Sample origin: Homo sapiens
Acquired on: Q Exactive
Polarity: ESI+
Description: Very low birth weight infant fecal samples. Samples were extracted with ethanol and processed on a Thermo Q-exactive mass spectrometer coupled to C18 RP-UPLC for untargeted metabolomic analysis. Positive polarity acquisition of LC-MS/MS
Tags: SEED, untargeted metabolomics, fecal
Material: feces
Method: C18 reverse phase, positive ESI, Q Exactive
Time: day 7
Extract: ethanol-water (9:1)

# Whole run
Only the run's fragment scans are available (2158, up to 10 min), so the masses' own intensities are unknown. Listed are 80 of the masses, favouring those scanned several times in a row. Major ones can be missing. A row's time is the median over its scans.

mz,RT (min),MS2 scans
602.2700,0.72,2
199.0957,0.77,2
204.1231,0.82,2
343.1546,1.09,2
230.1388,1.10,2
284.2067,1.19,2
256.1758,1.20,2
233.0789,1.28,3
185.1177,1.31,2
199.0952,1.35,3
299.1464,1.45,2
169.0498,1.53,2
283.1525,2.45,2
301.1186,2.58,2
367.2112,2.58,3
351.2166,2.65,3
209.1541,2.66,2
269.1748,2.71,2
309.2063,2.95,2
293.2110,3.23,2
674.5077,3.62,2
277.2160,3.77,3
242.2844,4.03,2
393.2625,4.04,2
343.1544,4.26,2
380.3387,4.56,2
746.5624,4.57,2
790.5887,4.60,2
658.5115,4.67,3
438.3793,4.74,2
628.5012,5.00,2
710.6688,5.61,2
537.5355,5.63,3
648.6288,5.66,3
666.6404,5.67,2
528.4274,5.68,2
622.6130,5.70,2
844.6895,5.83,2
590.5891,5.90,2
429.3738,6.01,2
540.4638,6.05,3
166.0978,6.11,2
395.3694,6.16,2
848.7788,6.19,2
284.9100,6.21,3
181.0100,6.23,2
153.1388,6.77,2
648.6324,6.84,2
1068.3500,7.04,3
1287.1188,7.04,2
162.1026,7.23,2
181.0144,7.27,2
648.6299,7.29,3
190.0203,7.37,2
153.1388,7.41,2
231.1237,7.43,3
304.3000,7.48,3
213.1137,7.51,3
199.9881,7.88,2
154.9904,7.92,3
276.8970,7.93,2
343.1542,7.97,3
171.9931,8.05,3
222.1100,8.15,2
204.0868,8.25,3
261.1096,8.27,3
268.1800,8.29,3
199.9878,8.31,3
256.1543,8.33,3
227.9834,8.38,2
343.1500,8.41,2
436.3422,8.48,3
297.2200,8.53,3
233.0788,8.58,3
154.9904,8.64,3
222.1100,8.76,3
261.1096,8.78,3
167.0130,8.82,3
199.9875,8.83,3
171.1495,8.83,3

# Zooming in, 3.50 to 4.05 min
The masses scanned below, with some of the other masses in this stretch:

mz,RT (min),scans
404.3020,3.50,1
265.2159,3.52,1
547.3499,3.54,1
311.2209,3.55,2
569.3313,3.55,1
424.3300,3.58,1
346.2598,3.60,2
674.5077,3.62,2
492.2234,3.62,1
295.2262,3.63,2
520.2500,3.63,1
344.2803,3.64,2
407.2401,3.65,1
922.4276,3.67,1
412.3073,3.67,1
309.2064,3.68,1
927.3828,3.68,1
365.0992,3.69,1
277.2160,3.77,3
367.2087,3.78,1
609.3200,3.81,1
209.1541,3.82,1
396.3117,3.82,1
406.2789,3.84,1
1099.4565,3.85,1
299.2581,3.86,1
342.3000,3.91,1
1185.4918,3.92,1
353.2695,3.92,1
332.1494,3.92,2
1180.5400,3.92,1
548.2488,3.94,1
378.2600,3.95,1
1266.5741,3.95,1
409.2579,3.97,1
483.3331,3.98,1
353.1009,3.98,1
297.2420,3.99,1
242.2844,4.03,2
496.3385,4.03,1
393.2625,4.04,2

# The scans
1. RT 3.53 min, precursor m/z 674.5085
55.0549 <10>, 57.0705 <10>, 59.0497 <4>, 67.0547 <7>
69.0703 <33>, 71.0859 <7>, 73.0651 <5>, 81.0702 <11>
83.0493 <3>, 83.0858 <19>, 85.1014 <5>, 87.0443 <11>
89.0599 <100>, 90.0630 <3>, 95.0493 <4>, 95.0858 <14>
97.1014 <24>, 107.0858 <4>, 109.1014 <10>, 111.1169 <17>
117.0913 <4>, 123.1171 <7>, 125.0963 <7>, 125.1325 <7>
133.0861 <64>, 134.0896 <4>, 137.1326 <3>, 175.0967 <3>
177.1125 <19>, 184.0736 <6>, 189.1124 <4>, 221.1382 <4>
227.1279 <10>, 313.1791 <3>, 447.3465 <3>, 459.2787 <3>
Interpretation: Tentatively CCCCCCCCCCCOCCOCCOCCOCCOCCOCCOCCOCCOCCOCCOCCO or a related isomer (C33H68O12, [M+NH4]+). Confidence 0.52.
Fragment ions:
- m/z 55.0549 C4H7+
- m/z 57.0705 C4H9+
- m/z 59.0497 C3H7O+
- m/z 67.0547 C5H7+
- m/z 69.0703 C5H9+
- m/z 71.0859 C5H11+
- m/z 73.0651 C4H9O+
- m/z 81.0702 C6H9+
- m/z 83.0858 C6H11+
- m/z 85.1014 C6H13+
- m/z 87.0443 C4H7O2+
- m/z 89.0599 C4H9O2+
- m/z 95.0858 C7H11+
- m/z 97.1014 C7H13+
- m/z 109.1014 C8H13+
- m/z 111.1169 C8H15+
- m/z 117.0913 C6H13O2+
- m/z 123.1171 C9H15+
- m/z 125.0963 C8H13O+
- m/z 125.1325 C9H17+
- m/z 133.0861 C6H13O3+
- m/z 177.1125 C8H17O4+
- m/z 189.1124 C9H17O4+
- m/z 227.1279 C12H19O4+

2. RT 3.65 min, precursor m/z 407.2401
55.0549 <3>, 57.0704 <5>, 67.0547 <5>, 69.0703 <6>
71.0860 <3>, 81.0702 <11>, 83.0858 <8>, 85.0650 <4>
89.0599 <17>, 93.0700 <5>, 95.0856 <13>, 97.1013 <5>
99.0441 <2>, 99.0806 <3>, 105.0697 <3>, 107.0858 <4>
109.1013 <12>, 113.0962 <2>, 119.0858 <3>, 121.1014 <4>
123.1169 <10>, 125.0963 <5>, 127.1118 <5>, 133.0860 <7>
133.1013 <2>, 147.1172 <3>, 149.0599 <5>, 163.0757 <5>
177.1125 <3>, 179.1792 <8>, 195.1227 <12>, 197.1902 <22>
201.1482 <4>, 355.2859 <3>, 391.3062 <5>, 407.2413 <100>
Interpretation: Tentative composition C21H36NaO6+. Confidence 0.64.
Fragment ions:
- m/z 55.0549 C4H7+
- m/z 57.0704 C4H9+
- m/z 67.0547 C5H7+
- m/z 69.0703 C5H9+
- m/z 71.0860 C5H11+
- m/z 81.0702 C6H9+
- m/z 83.0858 C6H11+
- m/z 85.0650 C5H9O+
- m/z 93.0700 C7H9+
- m/z 95.0856 C7H11+
- m/z 97.1013 C7H13+
- m/z 99.0441 C5H7O2+
- m/z 99.0806 C6H11O+
- m/z 105.0697 C8H9+
- m/z 107.0858 C8H11+
- m/z 109.1013 C8H13+
- m/z 113.0962 C7H13O+
- m/z 119.0858 C9H11+
- m/z 121.1014 C9H13+
- m/z 123.1169 C9H15+
- m/z 125.0963 C8H13O+
- m/z 127.1118 C8H15O+
- m/z 133.1013 C10H13+
- m/z 147.1172 C11H15+
- m/z 149.0599 C9H9O2+
- m/z 163.0757 C10H11O2+
- m/z 179.1792 C13H23+
- m/z 195.1227 C8H19O5+
- m/z 197.1902 C13H25O+
- m/z 201.1482 C11H21O3+
- m/z 407.2413 C21H36NaO6+ precursor

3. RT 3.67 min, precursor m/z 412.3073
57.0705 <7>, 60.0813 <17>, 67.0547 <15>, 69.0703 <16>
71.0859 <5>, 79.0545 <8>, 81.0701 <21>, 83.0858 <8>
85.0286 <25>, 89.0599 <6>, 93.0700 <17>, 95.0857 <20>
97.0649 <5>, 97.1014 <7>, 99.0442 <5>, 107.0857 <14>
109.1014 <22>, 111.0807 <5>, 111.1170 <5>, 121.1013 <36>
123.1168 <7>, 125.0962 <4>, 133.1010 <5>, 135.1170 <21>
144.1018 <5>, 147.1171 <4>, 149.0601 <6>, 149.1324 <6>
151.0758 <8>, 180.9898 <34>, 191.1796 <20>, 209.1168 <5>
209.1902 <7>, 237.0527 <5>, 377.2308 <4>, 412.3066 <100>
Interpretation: acylcarnitine; CAR 16:2;O; C23H41NO5; [M+H]+.
Fragment ions:
- m/z 57.0705 C4H9+
- m/z 60.0813 C3H10N+
- m/z 67.0547 C5H7+
- m/z 69.0703 C5H9+
- m/z 71.0859 C5H11+
- m/z 79.0545 C6H7+
- m/z 81.0701 C6H9+
- m/z 83.0858 C6H11+
- m/z 85.0286 C4H5O2+
- m/z 93.0700 C7H9+
- m/z 95.0857 C7H11+
- m/z 97.0649 C6H9O+
- m/z 97.1014 C7H13+
- m/z 99.0442 C5H7O2+
- m/z 107.0857 C8H11+
- m/z 109.1014 C8H13+
- m/z 111.0807 C7H11O+
- m/z 111.1170 C8H15+
- m/z 121.1013 C9H13+
- m/z 123.1168 C9H15+
- m/z 125.0962 C8H13O+
- m/z 133.1010 C10H13+
- m/z 135.1170 C10H15+
- m/z 144.1018 C7H14NO2+
- m/z 147.1171 C11H15+
- m/z 149.0601 C9H9O2+
- m/z 149.1324 C11H17+
- m/z 151.0758 C9H11O2+
- m/z 191.1796 C14H23+
- m/z 209.1168 C12H17O3+
- m/z 209.1902 C14H25O+
- m/z 412.3066 C23H42NO5+ precursor

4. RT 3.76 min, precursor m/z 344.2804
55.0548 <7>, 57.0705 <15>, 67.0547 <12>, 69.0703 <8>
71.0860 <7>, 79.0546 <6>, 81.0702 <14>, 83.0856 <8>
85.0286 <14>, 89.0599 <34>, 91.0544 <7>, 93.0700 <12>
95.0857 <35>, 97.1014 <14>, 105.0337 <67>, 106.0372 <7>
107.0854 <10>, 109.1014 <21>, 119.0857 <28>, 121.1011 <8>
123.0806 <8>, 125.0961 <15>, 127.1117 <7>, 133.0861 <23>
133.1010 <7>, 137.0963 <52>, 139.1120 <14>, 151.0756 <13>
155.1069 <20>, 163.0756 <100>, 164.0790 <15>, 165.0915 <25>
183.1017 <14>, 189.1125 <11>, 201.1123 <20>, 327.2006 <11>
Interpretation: Tentative composition C19H38NO4+. Confidence 0.60.
Fragment ions:
- m/z 55.0548 C4H7+
- m/z 57.0705 C4H9+
- m/z 67.0547 C5H7+
- m/z 69.0703 C5H9+
- m/z 71.0860 C5H11+
- m/z 79.0546 C6H7+
- m/z 81.0702 C6H9+
- m/z 83.0856 C6H11+
- m/z 85.0286 C4H5O2+
- m/z 91.0544 C7H7+
- m/z 93.0700 C7H9+
- m/z 95.0857 C7H11+
- m/z 97.1014 C7H13+
- m/z 105.0337 C7H5O+
- m/z 107.0854 C8H11+
- m/z 109.1014 C8H13+
- m/z 119.0857 C9H11+
- m/z 121.1011 C9H13+
- m/z 123.0806 C8H11O+
- m/z 125.0961 C8H13O+
- m/z 127.1117 C8H15O+
- m/z 133.1010 C10H13+
- m/z 137.0963 C9H13O+
- m/z 139.1120 C9H15O+
- m/z 151.0756 C9H11O2+
- m/z 155.1069 C9H15O2+
- m/z 163.0756 C10H11O2+
- m/z 165.0915 C10H13O2+
- m/z 183.1017 C10H15O3+
- m/z 189.1125 C9H17O4+
- m/z 201.1123 C10H17O4+

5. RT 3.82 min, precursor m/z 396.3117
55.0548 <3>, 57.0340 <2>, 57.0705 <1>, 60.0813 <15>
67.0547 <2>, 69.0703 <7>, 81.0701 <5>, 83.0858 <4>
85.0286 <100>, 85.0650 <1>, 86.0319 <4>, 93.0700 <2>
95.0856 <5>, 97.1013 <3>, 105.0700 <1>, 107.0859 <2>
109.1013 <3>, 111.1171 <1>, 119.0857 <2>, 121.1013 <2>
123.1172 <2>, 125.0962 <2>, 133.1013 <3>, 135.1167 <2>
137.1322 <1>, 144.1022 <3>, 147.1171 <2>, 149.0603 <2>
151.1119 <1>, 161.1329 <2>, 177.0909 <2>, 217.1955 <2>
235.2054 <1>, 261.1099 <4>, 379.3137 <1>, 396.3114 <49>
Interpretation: Composition C23H42NO4+; not identified further. Confidence 1.00. Likely class: Fatty Acyls.
Fragment ions:
- m/z 60.0813 C3H10N+
- m/z 69.0703 C5H9+
- m/z 81.0701 C6H9+
- m/z 83.0858 C6H11+
- m/z 85.0286 C4H5O2+
- m/z 95.0856 C7H11+
- m/z 396.3114 C23H42NO4+ precursor

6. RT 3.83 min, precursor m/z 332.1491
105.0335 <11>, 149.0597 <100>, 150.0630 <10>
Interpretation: [M+NH4]+ of C18H18O5; best candidate, uncertain: Diethylene glycol dibenzoate, O=C(OCCOCCOC(=O)c1ccccc1)c1ccccc1. Confidence 0.70. Likely class: Benzene and substituted derivatives.
Structure candidates for C18H18O5 [M+NH4]+, most likely first:
- Diethylene glycol dibenzoate, O=C(OCCOCCOC(=O)c1ccccc1)c1ccccc1: 0.70
- other: 0.30
Fragment ions:
- m/z 105.0335 C7H5O+
- m/z 149.0597 C9H9O2+

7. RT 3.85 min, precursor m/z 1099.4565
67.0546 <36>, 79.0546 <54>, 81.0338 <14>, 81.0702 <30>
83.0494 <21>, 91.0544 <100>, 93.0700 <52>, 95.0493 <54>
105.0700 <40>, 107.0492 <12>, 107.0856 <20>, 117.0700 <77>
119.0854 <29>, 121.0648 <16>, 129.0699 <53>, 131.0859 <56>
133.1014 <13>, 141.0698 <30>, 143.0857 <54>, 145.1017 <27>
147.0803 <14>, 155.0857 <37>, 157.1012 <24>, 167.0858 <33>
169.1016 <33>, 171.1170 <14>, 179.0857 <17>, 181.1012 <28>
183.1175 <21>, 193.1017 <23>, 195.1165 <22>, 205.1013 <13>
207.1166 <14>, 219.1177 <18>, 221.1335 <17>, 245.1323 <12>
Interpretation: Low-mass fragments fit 171.1170 C13H15+, 169.1016 C13H13+, 157.1012 C12H13+, 155.0857 C12H11+, 145.1017 C11H13+, 143.0857 C11H11+, 141.0698 C11H9+, 133.1014 C10H13+, 131.0859 C10H11+, 129.0699 C10H9+, 119.0854 C9H11+, 117.0700 C9H9+, 107.0856 C8H11+, 105.0700 C8H9+, 93.0700 C7H9+, 91.0544 C7H7+, 81.0702 C6H9+, 79.0546 C6H7+, 67.0546 C5H7+. Commonly read as 91.0544 (benzyl or tropylium), though other structures fit.

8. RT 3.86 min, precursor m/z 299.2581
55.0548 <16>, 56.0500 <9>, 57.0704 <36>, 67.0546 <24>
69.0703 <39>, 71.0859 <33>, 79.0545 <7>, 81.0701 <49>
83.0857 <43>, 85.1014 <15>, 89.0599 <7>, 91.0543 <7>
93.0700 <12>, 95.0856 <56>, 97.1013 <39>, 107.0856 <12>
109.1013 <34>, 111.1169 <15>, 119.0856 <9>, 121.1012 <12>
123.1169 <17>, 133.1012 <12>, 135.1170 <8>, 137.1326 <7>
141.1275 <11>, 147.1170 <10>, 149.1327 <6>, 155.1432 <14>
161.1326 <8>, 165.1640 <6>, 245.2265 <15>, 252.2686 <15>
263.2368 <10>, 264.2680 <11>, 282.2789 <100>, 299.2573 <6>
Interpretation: Composition C18H35O3+; not identified further. Confidence 1.00.
Fragment ions:
- m/z 55.0548 C4H7+
- m/z 57.0704 C4H9+
- m/z 67.0546 C5H7+
- m/z 69.0703 C5H9+
- m/z 71.0859 C5H11+
- m/z 79.0545 C6H7+
- m/z 81.0701 C6H9+
- m/z 83.0857 C6H11+
- m/z 85.1014 C6H13+
- m/z 91.0543 C7H7+
- m/z 93.0700 C7H9+
- m/z 95.0856 C7H11+
- m/z 97.1013 C7H13+
- m/z 107.0856 C8H11+
- m/z 109.1013 C8H13+
- m/z 111.1169 C8H15+
- m/z 119.0856 C9H11+
- m/z 121.1012 C9H13+
- m/z 123.1169 C9H15+
- m/z 133.1012 C10H13+
- m/z 135.1170 C10H15+
- m/z 137.1326 C10H17+
- m/z 141.1275 C9H17O+
- m/z 147.1170 C11H15+
- m/z 149.1327 C11H17+
- m/z 155.1432 C10H19O+
- m/z 161.1326 C12H17+
- m/z 165.1640 C12H21+
- m/z 245.2265 C18H29+ (3 H2O lost)
- m/z 263.2368 C18H31O+ (2 H2O lost)
- m/z 299.2573 C18H35O3+ precursor

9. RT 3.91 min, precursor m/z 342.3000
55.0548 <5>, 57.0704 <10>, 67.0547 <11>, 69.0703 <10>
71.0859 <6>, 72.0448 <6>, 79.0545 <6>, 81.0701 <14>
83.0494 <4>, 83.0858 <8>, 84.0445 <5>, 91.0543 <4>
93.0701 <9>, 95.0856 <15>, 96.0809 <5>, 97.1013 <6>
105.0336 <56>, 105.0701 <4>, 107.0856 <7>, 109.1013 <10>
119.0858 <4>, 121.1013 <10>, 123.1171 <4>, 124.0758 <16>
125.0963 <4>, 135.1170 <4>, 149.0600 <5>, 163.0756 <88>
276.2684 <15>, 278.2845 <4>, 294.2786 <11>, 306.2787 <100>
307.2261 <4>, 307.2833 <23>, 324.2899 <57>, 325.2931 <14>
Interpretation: C20H40NO3+; most likely C20H39NO3 as [M+H]+. No structure assigned. Confidence 0.95.
Fragment ions:
- m/z 55.0548 C4H7+
- m/z 57.0704 C4H9+
- m/z 67.0547 C5H7+
- m/z 69.0703 C5H9+
- m/z 71.0859 C5H11+
- m/z 72.0448 C3H6NO+
- m/z 79.0545 C6H7+
- m/z 81.0701 C6H9+
- m/z 83.0494 C5H7O+
- m/z 83.0858 C6H11+
- m/z 84.0445 C4H6NO+
- m/z 93.0701 C7H9+
- m/z 95.0856 C7H11+
- m/z 96.0809 C6H10N+
- m/z 97.1013 C7H13+
- m/z 105.0336 C7H5O+
- m/z 105.0701 C8H9+
- m/z 107.0856 C8H11+
- m/z 109.1013 C8H13+
- m/z 121.1013 C9H13+
- m/z 123.1171 C9H15+
- m/z 124.0758 C7H10NO+
- m/z 276.2684 C19H34N+
- m/z 294.2786 C19H36NO+ (CH4O2 lost)
- m/z 306.2787 C20H36NO+ (2 H2O lost)
- m/z 324.2899 C20H38NO2+ (H2O lost)

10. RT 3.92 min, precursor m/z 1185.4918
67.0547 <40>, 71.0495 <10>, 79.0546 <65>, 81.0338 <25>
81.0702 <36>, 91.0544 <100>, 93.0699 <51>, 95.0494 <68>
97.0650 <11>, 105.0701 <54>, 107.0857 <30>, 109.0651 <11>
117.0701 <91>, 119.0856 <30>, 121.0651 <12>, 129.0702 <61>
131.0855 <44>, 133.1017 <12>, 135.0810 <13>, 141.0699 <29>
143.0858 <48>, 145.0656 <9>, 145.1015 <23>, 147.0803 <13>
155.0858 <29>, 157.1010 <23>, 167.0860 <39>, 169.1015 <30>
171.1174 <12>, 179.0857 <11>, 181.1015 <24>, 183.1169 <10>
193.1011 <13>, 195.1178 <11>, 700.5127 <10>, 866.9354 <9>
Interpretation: Low-mass fragments fit 171.1174 C13H15+, 169.1015 C13H13+, 157.1010 C12H13+, 155.0858 C12H11+, 145.1015 C11H13+, 143.0858 C11H11+, 141.0699 C11H9+, 135.0810 C9H11O+, 133.1017 C10H13+, 131.0855 C10H11+, 129.0702 C10H9+, 119.0856 C9H11+, 117.0701 C9H9+, 107.0857 C8H11+, 105.0701 C8H9+, 93.0699 C7H9+, 91.0544 C7H7+, 81.0702 C6H9+, 79.0546 C6H7+, 71.0495 C4H7O+, 67.0547 C5H7+. Commonly read as 91.0544 (benzyl or tropylium), though other structures fit.

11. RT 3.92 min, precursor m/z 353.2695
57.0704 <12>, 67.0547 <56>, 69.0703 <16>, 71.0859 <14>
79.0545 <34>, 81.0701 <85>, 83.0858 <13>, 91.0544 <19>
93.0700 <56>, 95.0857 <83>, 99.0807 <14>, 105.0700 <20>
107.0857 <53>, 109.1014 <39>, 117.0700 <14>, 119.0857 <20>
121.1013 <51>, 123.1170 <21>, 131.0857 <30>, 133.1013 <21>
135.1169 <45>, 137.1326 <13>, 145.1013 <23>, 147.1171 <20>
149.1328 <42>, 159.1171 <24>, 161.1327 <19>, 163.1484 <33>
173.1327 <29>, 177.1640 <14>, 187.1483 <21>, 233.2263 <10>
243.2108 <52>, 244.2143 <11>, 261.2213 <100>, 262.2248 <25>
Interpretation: Tentatively the lipid MG 18:3 (C21H36O4, [M+H]+). Confidence 0.57.
Fragment ions:
- m/z 57.0704 C4H9+
- m/z 67.0547 C5H7+
- m/z 69.0703 C5H9+
- m/z 71.0859 C5H11+
- m/z 79.0545 C6H7+
- m/z 81.0701 C6H9+
- m/z 83.0858 C6H11+
- m/z 91.0544 C7H7+
- m/z 93.0700 C7H9+
- m/z 95.0857 C7H11+
- m/z 99.0807 C6H11O+
- m/z 105.0700 C8H9+
- m/z 107.0857 C8H11+
- m/z 109.1014 C8H13+
- m/z 117.0700 C9H9+
- m/z 119.0857 C9H11+
- m/z 121.1013 C9H13+
- m/z 123.1170 C9H15+
- m/z 131.0857 C10H11+
- m/z 133.1013 C10H13+
- m/z 135.1169 C10H15+
- m/z 137.1326 C10H17+
- m/z 145.1013 C11H13+
- m/z 147.1171 C11H15+
- m/z 149.1328 C11H17+
- m/z 159.1171 C12H15+
- m/z 161.1327 C12H17+
- m/z 163.1484 C12H19+
- m/z 173.1327 C13H17+
- m/z 177.1640 C13H21+
- m/z 187.1483 C14H19+
- m/z 233.2263 C17H29+
- m/z 243.2108 C18H27+
- m/z 261.2213 C18H29O+ (C3H8O3 lost)

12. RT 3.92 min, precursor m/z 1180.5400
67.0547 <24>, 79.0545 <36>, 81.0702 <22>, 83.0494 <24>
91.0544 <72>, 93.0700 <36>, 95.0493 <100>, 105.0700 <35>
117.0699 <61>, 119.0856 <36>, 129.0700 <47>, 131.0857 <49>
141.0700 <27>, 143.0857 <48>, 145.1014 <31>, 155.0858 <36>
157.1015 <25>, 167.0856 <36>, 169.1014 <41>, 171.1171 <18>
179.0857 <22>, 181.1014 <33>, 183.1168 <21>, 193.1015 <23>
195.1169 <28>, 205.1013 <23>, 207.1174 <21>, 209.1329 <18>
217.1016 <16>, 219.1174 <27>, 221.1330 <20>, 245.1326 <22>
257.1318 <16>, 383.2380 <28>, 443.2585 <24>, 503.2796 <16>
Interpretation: Low-mass fragments fit 171.1171 C13H15+, 169.1014 C13H13+, 157.1015 C12H13+, 155.0858 C12H11+, 145.1014 C11H13+, 143.0857 C11H11+, 141.0700 C11H9+, 131.0857 C10H11+, 129.0700 C10H9+, 119.0856 C9H11+, 117.0699 C9H9+, 105.0700 C8H9+, 93.0700 C7H9+, 91.0544 C7H7+, 81.0702 C6H9+, 79.0545 C6H7+, 67.0547 C5H7+. Commonly read as 91.0544 (benzyl or tropylium), though other structures fit.

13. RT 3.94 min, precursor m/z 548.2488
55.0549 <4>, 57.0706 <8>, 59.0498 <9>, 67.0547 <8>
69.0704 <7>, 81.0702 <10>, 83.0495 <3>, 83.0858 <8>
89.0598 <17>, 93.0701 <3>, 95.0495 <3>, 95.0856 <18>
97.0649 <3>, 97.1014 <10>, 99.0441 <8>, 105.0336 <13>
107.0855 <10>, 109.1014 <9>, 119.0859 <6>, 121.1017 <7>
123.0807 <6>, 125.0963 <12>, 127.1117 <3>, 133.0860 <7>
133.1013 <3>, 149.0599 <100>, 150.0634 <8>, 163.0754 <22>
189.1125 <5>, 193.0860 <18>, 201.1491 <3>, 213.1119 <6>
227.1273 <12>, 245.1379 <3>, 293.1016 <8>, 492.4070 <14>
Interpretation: Tentative composition C28H38NO10+. Confidence 0.57.
Fragment ions:
- m/z 57.0706 C4H9+
- m/z 59.0498 C3H7O+
- m/z 67.0547 C5H7+
- m/z 69.0704 C5H9+
- m/z 81.0702 C6H9+
- m/z 83.0858 C6H11+
- m/z 89.0598 C4H9O2+
- m/z 95.0856 C7H11+
- m/z 97.1014 C7H13+
- m/z 99.0441 C5H7O2+
- m/z 105.0336 C7H5O+
- m/z 107.0855 C8H11+
- m/z 109.1014 C8H13+
- m/z 119.0859 C9H11+
- m/z 121.1017 C9H13+
- m/z 123.0807 C8H11O+
- m/z 125.0963 C8H13O+
- m/z 133.0860 C6H13O3+
- m/z 149.0599 C9H9O2+
- m/z 163.0754 C10H11O2+
- m/z 189.1125 C9H17O4+
- m/z 193.0860 C11H13O3+
- m/z 213.1119 C11H17O4+
- m/z 227.1273 C12H19O4+
- m/z 293.1016 C15H17O6+

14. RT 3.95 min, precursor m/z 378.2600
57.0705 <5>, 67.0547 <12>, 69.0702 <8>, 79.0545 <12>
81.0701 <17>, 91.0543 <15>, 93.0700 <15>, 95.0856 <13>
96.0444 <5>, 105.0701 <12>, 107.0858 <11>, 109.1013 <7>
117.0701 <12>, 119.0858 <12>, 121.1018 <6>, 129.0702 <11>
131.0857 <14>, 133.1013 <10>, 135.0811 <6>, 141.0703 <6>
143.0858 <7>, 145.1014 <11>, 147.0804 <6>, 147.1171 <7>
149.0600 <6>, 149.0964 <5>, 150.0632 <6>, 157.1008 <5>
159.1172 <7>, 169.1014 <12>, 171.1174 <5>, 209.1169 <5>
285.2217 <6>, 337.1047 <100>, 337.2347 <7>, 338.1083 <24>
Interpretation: Composition C20H37NNaO4+; not identified further. Another ion of the same compound would help confirm this. Confidence 0.95.
Fragment ions:
- m/z 57.0705 C4H9+
- m/z 67.0547 C5H7+
- m/z 69.0702 C5H9+
- m/z 79.0545 C6H7+
- m/z 81.0701 C6H9+
- m/z 91.0543 C7H7+
- m/z 93.0700 C7H9+
- m/z 95.0856 C7H11+
- m/z 96.0444 C5H6NO+
- m/z 105.0701 C8H9+
- m/z 107.0858 C8H11+
- m/z 109.1013 C8H13+
- m/z 117.0701 C9H9+
- m/z 119.0858 C9H11+
- m/z 121.1018 C9H13+
- m/z 129.0702 C10H9+
- m/z 131.0857 C10H11+
- m/z 133.1013 C10H13+
- m/z 135.0811 C9H11O+
- m/z 141.0703 C11H9+
- m/z 143.0858 C11H11+
- m/z 145.1014 C11H13+
- m/z 147.0804 C10H11O+
- m/z 147.1171 C11H15+
- m/z 149.0600 C9H9O2+
- m/z 149.0964 C10H13O+
- m/z 157.1008 C12H13+
- m/z 159.1172 C12H15+
- m/z 169.1014 C13H13+
- m/z 171.1174 C13H15+
- m/z 209.1169 C12H17O3+
- m/z 285.2217 C20H29O+
- m/z 337.2347 C18H34NaO4+ (C2H3N lost)

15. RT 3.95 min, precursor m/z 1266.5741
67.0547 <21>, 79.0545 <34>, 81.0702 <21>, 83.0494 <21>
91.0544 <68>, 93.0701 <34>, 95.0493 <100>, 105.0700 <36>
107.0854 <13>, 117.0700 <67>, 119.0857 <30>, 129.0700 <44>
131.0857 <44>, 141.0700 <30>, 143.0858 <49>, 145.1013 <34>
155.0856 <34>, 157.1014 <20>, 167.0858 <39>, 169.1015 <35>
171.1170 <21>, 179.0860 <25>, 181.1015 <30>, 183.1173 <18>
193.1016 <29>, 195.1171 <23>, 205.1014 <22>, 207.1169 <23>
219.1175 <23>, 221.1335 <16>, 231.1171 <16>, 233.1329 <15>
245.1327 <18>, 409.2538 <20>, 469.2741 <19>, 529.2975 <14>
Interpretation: Low-mass fragments fit 171.1170 C13H15+, 169.1015 C13H13+, 157.1014 C12H13+, 155.0856 C12H11+, 145.1013 C11H13+, 143.0858 C11H11+, 141.0700 C11H9+, 131.0857 C10H11+, 129.0700 C10H9+, 119.0857 C9H11+, 117.0700 C9H9+, 107.0854 C8H11+, 105.0700 C8H9+, 93.0701 C7H9+, 91.0544 C7H7+, 81.0702 C6H9+, 79.0545 C6H7+, 67.0547 C5H7+. Commonly read as 91.0544 (benzyl or tropylium), though other structures fit.

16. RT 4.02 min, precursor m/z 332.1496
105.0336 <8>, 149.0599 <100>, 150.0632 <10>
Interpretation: [M+NH4]+ of C18H18O5; best candidate, uncertain: Diethylene glycol dibenzoate, O=C(OCCOCCOC(=O)c1ccccc1)c1ccccc1. Confidence 0.70. Likely class: Benzene and substituted derivatives.
Structure candidates for C18H18O5 [M+NH4]+, most likely first:
- Diethylene glycol dibenzoate, O=C(OCCOCCOC(=O)c1ccccc1)c1ccccc1: 0.70
- other: 0.30
Fragment ions:
- m/z 105.0336 C7H5O+
- m/z 149.0599 C9H9O2+

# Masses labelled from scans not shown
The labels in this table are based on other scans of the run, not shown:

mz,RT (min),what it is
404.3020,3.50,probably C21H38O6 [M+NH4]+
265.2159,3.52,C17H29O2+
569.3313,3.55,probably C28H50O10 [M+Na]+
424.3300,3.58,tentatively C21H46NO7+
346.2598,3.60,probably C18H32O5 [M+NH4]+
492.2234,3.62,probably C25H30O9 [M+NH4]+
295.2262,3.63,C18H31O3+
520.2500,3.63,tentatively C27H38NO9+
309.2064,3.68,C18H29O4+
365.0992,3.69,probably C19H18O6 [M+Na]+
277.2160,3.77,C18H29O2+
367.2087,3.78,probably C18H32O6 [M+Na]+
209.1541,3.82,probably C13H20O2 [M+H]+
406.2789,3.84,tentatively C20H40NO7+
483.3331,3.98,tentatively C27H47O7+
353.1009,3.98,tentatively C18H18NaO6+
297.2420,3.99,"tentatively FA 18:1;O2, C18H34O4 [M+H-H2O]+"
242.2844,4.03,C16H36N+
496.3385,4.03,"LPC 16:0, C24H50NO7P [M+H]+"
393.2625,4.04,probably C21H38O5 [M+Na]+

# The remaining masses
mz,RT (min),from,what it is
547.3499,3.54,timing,probably [M+H]+ of the molecule that gives 569.3313 (C28H50O10)
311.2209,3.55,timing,probably [M+H-H2O]+ of the molecule that gives 346.2598 (C18H32O5)
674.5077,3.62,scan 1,"tentatively CCCCCCCCCCCOCCOCCOCCOCCOCCOCCOCCOCCOCCOCCOCCO or an isomer, C33H68O12 [M+NH4]+, usually a lab contaminant"
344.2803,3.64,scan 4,tentatively C19H38NO4+
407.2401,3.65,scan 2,tentatively C21H36NaO6+
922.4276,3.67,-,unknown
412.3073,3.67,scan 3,"CAR 16:2;O, C23H41NO5 [M+H]+"
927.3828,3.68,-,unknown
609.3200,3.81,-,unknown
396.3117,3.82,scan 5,C23H42NO4+
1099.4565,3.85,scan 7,unknown
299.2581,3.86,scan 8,C18H35O3+
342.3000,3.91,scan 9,probably C20H39NO3 [M+H]+
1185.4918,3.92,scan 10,unknown
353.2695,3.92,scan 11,"tentatively MG 18:3, C21H36O4 [M+H]+"
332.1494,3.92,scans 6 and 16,"tentatively Diethylene glycol dibenzoate, C18H18O5 [M+NH4]+, usually a lab contaminant"
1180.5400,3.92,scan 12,unknown
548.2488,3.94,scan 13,tentatively C28H38NO10+
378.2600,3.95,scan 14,probably C20H37NNaO4+
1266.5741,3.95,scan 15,unknown
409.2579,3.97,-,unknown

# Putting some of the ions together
- At 3.55 min, 2 masses probably come from one molecule, C28H50O10: 569.3313 [M+Na]+ and 547.3499 [M+H]+.
- At 3.60 min, 2 masses probably come from one molecule, C18H32O5: 346.2598 [M+NH4]+ and 311.2209 [M+H-H2O]+.